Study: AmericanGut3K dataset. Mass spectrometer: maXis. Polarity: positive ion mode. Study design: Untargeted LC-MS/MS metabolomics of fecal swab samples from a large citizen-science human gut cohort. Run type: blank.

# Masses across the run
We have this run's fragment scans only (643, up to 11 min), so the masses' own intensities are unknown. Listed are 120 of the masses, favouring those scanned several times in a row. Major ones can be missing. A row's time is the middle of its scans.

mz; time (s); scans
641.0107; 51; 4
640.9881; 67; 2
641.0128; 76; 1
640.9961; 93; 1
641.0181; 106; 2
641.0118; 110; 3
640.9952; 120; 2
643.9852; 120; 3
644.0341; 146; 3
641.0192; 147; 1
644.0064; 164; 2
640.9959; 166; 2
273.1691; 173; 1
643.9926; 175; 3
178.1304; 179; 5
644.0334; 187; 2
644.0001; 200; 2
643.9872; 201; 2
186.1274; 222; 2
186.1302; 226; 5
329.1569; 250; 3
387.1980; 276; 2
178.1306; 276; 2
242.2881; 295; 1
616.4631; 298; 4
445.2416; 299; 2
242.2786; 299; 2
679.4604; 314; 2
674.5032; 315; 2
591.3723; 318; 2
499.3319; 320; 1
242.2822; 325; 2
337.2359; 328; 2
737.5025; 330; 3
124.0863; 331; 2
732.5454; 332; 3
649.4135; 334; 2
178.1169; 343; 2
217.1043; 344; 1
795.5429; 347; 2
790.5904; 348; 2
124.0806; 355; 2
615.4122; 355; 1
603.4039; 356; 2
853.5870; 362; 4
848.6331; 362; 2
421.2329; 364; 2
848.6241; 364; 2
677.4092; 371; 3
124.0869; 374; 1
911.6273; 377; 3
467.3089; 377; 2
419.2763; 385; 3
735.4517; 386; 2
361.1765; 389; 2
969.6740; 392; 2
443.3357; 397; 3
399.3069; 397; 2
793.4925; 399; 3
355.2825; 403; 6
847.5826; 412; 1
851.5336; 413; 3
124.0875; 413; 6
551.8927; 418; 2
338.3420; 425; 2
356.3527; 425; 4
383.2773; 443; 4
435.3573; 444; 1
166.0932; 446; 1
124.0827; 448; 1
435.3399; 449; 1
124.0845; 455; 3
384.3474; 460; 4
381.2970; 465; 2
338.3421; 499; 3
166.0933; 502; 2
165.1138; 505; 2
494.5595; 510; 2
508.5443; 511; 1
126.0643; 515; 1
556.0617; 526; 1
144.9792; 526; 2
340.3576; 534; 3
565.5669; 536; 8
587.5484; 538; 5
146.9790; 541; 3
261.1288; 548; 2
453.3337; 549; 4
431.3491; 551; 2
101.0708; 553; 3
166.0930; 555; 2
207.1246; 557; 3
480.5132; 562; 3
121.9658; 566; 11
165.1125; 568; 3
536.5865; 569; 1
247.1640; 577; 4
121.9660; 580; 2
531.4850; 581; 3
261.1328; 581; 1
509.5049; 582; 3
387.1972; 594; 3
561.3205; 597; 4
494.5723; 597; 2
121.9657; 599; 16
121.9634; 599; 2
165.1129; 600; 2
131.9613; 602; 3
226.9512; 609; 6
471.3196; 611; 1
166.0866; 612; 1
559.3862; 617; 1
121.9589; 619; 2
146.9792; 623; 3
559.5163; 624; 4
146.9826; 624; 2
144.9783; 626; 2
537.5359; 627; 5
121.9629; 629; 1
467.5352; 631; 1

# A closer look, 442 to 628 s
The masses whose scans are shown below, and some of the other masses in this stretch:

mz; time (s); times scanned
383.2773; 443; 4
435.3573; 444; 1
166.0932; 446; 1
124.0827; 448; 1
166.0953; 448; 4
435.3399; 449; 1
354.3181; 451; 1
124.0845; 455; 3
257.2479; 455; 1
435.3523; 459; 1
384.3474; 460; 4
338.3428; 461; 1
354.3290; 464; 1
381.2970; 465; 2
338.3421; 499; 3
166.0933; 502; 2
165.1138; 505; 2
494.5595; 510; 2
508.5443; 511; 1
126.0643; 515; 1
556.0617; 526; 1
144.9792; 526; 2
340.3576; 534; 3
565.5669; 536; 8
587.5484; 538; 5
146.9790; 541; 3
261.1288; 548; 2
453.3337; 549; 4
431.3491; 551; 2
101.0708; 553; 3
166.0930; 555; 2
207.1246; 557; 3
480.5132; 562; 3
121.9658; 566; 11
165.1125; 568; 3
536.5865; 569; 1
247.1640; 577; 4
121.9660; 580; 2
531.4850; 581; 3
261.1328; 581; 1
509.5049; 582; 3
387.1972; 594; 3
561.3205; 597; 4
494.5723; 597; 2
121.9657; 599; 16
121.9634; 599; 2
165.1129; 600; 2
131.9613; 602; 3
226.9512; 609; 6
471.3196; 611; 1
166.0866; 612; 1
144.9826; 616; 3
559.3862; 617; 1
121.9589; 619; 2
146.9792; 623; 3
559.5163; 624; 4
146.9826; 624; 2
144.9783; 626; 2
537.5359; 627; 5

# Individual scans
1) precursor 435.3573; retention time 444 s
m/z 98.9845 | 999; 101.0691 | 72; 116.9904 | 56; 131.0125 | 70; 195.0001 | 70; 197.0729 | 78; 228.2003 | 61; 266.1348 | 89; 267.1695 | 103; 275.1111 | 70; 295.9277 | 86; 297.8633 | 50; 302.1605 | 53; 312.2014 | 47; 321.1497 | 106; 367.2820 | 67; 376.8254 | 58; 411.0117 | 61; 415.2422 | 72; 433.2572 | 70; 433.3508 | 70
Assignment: Ion formula probably C24H52O4P+. A better scan would help confirm this.
Candidates for C24H51O4P [M+H]+, with the chance of each: Tris(2-ethylhexyl)phosphate, CCCCC(CC)COP(=O)(OCC(CC)CCCC)OCC(CC)CCCC: 0.35 | didodecyl hydrogen phosphate, CCCCCCCCCCCCOP(=O)(O)OCCCCCCCCCCCC: 0.04 | tetracosyl dihydrogen phosphate, CCCCCCCCCCCCCCCCCCCCCCCCOP(=O)(O)O: 0.04 | trioctyl phosphate, CCCCCCCCOP(=O)(OCCCCCCCC)OCCCCCCCC: 0.03 | other: 0.54
Annotated peaks: 98.9845 = H4O4P+

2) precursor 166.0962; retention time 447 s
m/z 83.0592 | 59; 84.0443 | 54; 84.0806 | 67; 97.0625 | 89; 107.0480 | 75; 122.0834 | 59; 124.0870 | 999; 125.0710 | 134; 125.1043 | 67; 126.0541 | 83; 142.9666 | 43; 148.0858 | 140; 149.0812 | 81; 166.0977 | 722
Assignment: Likely formula C8H11N3O ([M+H]+, ion C8H12N3O+).
Candidates for C8H11N3O [M+H]+, with the chance of each: CC(=O)Nc1ccc(C)c(N)n1 (in silico): 0.08 | CC(=O)Nc1cc(C)cc(N)n1 (in silico): 0.04 | CC(=O)Nc1nc(N)ccc1C (in silico): 0.03 | other: 0.85
Annotated peaks: 83.0592 = C4H7N2+ | 84.0443 = C4H6NO+ | 84.0806 = C5H10N+ | 107.0480 = C7H7O+ | 124.0870 = C6H10N3+ | 125.0710 = C6H9N2O+ | 148.0858 = C8H10N3+ | 166.0977 = precursor

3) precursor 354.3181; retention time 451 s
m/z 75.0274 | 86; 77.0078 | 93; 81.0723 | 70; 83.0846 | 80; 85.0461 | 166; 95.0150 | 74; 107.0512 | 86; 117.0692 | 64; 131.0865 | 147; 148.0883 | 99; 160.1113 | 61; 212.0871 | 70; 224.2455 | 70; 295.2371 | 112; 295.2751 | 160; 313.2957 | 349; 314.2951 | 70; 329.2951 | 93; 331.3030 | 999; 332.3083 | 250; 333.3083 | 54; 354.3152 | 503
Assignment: By mass alone: 117.0692 C9H9+, 83.0846 C6H11+.

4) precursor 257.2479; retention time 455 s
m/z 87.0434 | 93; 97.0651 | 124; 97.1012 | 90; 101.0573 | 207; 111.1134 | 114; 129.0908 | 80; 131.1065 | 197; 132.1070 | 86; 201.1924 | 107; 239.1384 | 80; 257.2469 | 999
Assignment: Ion formula C16H33O2+; adduct and structure open. A better scan would help confirm this.

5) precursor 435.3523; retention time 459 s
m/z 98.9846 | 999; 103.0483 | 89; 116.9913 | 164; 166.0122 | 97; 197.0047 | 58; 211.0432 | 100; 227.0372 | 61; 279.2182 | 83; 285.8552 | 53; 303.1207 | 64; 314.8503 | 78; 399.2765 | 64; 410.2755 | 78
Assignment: Ion formula probably C24H48N2NaO3+. A better scan would help confirm this.
Candidates for C24H48N2O3 [M+Na]+, with the chance of each: 2-amino-6-(octadecanoylamino)hexanoic acid, CCCCCCCCCCCCCCCCCC(=O)NCCCCC(N)C(=O)O: 0.33 | other: 0.67

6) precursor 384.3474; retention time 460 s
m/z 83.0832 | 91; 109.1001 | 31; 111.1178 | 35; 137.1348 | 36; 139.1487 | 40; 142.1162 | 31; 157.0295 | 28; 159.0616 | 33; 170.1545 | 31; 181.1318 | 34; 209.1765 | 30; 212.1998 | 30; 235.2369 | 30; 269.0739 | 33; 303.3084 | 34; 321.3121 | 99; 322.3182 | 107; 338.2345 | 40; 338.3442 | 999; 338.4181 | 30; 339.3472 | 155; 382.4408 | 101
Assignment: Ion formula C23H46NO3+; adduct and structure open. A better scan would help confirm this.

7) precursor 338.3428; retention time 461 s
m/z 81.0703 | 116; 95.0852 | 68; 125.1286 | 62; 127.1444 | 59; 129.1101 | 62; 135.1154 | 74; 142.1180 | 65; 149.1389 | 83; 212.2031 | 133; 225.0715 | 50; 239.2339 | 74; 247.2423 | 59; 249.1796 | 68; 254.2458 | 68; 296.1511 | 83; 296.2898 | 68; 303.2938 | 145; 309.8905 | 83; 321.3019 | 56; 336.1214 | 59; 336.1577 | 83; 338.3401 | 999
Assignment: Ion formula probably C22H44NO+. A better scan would help confirm this.

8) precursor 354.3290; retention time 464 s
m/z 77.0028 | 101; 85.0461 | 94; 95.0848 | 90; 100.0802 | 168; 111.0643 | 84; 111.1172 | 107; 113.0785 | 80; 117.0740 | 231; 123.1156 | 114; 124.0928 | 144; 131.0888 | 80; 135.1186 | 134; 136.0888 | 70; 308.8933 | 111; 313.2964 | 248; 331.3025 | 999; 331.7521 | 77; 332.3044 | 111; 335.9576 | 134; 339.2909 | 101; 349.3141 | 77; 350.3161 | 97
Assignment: By mass alone: 111.1172 C8H15+, 95.0848 C7H11+.

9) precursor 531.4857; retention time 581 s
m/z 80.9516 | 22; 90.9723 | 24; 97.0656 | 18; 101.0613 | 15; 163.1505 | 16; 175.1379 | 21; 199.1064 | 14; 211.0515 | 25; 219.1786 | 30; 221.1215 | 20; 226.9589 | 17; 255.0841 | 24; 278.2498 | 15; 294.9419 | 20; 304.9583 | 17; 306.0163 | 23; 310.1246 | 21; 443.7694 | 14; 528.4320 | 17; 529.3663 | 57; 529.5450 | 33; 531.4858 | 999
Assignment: Ion formula probably C32H64N2NaO2+. Another ion of the same compound would help confirm this.

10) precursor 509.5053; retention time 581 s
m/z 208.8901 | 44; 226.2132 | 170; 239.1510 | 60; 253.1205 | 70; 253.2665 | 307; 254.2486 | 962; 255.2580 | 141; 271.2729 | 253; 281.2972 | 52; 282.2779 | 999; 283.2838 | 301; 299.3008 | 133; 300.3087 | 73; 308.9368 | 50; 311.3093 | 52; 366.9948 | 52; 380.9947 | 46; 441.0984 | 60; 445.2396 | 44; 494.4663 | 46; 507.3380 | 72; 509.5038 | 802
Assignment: Ion formula probably C32H65N2O2+. A better scan would help confirm this.
Annotated peaks: 254.2486 = C16H32NO+ | 271.2729 = C16H35N2O+ | 282.2779 = C18H36NO+ | 509.5038 = precursor

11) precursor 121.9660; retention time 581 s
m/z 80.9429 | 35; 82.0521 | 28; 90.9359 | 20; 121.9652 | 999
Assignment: Reads as inorganic or metal-containing ion. A better scan would help confirm this.

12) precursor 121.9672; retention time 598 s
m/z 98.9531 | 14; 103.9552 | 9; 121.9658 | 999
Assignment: Reads as inorganic or metal-containing ion. A better scan would help confirm this.

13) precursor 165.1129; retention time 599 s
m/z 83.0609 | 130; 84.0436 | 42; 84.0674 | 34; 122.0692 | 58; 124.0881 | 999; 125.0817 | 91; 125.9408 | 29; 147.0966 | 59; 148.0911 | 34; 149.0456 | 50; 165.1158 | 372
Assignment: Ion formula probably C8H13N4+. A better scan would help confirm this.

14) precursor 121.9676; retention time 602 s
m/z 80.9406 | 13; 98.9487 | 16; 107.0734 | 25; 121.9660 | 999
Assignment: Reads as inorganic or metal-containing ion.

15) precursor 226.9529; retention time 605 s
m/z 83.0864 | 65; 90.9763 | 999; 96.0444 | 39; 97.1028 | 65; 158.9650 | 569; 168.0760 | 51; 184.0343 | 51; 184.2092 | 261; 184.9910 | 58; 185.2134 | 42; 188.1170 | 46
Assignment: Reads as salt cluster ion.

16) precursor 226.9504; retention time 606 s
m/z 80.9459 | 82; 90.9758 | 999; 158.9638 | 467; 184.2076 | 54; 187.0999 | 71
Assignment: Reads as salt cluster ion.

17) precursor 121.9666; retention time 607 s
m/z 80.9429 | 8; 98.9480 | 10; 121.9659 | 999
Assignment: Reads as inorganic or metal-containing ion. A better scan would help confirm this.

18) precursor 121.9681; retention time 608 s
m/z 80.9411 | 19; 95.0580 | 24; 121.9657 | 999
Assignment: Reads as inorganic or metal-containing ion. A better scan would help confirm this.

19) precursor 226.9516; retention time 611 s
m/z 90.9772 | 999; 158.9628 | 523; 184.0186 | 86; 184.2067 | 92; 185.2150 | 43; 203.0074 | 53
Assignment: Reads as salt cluster ion.

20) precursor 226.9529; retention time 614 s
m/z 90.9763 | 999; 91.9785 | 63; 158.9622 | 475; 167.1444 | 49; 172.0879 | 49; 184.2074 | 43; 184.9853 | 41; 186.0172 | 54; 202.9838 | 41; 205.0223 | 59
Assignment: Reads as salt cluster ion.

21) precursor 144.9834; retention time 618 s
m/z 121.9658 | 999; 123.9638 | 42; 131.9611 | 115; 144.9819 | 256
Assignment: Ion formula probably C5H2N2NaS+. The call may need more than this one scan. Some main peaks are unassigned, so the spectrum may be mixed.

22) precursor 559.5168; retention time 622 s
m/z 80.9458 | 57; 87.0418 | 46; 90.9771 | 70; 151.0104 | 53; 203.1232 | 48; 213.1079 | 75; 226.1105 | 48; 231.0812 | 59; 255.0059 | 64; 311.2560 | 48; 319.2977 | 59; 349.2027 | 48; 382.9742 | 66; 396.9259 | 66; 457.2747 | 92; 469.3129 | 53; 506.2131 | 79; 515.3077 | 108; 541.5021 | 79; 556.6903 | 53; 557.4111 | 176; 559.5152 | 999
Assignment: Ion formula C34H68N2NaO2+; adduct and structure open. Another ion of the same compound would help confirm this.

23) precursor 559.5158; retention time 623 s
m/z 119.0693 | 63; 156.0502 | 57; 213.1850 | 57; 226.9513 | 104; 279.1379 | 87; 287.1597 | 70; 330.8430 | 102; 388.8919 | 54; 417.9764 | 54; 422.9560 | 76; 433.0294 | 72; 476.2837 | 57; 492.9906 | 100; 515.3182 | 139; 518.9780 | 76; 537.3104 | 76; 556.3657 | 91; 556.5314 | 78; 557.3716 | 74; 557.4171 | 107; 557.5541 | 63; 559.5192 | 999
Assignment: Ion formula probably C34H68N2NaO2+. Another ion of the same compound would help confirm this.

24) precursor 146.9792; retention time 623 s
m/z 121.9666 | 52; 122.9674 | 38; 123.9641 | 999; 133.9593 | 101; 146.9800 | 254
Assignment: Reads as inorganic or metal-containing ion.

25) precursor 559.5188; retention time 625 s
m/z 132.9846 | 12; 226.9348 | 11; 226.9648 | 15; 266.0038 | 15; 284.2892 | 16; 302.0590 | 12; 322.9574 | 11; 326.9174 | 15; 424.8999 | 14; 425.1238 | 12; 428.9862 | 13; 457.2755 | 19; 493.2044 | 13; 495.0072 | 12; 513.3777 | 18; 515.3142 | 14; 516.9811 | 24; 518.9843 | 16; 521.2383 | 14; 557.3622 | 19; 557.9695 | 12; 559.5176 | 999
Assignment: Ion formula probably C34H68N2NaO2+. Another ion of the same compound would help confirm this.

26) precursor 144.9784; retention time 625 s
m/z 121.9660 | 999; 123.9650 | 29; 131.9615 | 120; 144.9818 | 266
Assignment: Reads as inorganic or metal-containing ion. A better scan would help confirm this.

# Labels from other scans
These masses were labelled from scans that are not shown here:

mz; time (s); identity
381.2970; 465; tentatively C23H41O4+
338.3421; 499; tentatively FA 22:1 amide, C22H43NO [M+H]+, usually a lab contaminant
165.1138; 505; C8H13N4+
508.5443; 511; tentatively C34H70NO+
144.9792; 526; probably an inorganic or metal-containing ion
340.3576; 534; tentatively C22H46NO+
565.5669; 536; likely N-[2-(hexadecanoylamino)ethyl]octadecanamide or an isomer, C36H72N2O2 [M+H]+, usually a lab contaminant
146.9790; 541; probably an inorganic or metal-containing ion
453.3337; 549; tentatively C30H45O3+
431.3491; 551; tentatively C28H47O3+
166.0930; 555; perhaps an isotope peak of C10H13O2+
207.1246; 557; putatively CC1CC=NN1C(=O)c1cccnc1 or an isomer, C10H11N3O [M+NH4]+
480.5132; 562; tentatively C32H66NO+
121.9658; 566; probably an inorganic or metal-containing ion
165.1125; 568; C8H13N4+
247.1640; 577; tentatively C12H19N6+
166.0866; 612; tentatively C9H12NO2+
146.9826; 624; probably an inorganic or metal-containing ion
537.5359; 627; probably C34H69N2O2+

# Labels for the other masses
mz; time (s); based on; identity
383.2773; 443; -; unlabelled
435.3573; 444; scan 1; tentatively C24H52O4P+
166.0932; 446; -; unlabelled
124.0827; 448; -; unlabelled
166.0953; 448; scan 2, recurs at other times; probably C8H11N3O [M+H]+ (perhaps background, or a peak's tail)
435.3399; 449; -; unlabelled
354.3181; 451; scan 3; unlabelled
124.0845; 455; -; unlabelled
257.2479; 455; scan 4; probably C16H33O2+
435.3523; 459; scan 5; tentatively C24H48N2NaO3+
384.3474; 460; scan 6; probably C23H46NO3+
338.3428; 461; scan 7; tentatively C22H44NO+
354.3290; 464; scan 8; unlabelled
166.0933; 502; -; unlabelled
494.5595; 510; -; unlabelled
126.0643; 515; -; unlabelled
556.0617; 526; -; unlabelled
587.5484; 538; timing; probably [M+Na]+ of the molecule that gives 565.5669 (likely N-[2-(hexadecanoylamino)ethyl]octadecanamide or an isomer), usually a lab contaminant
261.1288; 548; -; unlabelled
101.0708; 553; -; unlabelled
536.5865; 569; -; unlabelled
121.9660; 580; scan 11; probably an inorganic or metal-containing ion
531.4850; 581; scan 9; tentatively C32H64N2NaO2+
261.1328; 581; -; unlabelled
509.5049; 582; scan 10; tentatively C32H65N2O2+
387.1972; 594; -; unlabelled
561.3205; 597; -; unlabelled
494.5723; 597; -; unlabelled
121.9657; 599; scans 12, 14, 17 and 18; probably an inorganic or metal-containing ion
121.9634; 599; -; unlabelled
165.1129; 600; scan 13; tentatively C8H13N4+
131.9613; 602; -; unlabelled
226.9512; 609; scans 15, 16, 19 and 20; probably a salt cluster ion
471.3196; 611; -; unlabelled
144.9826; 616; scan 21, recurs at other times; tentatively C5H2N2NaS+ (the spectrum may be mixed) (perhaps background, or a peak's tail)
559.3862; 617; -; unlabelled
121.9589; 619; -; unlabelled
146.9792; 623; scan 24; probably an inorganic or metal-containing ion
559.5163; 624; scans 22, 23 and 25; probably C34H68N2NaO2+
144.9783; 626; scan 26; probably an inorganic or metal-containing ion

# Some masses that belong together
- At 536 s, 2 masses probably come from one molecule, likely N-[2-(hexadecanoylamino)ethyl]octadecanamide or an isomer (C36H72N2O2), usually a lab contaminant: 565.5669 [M+H]+ and 587.5484 [M+Na]+.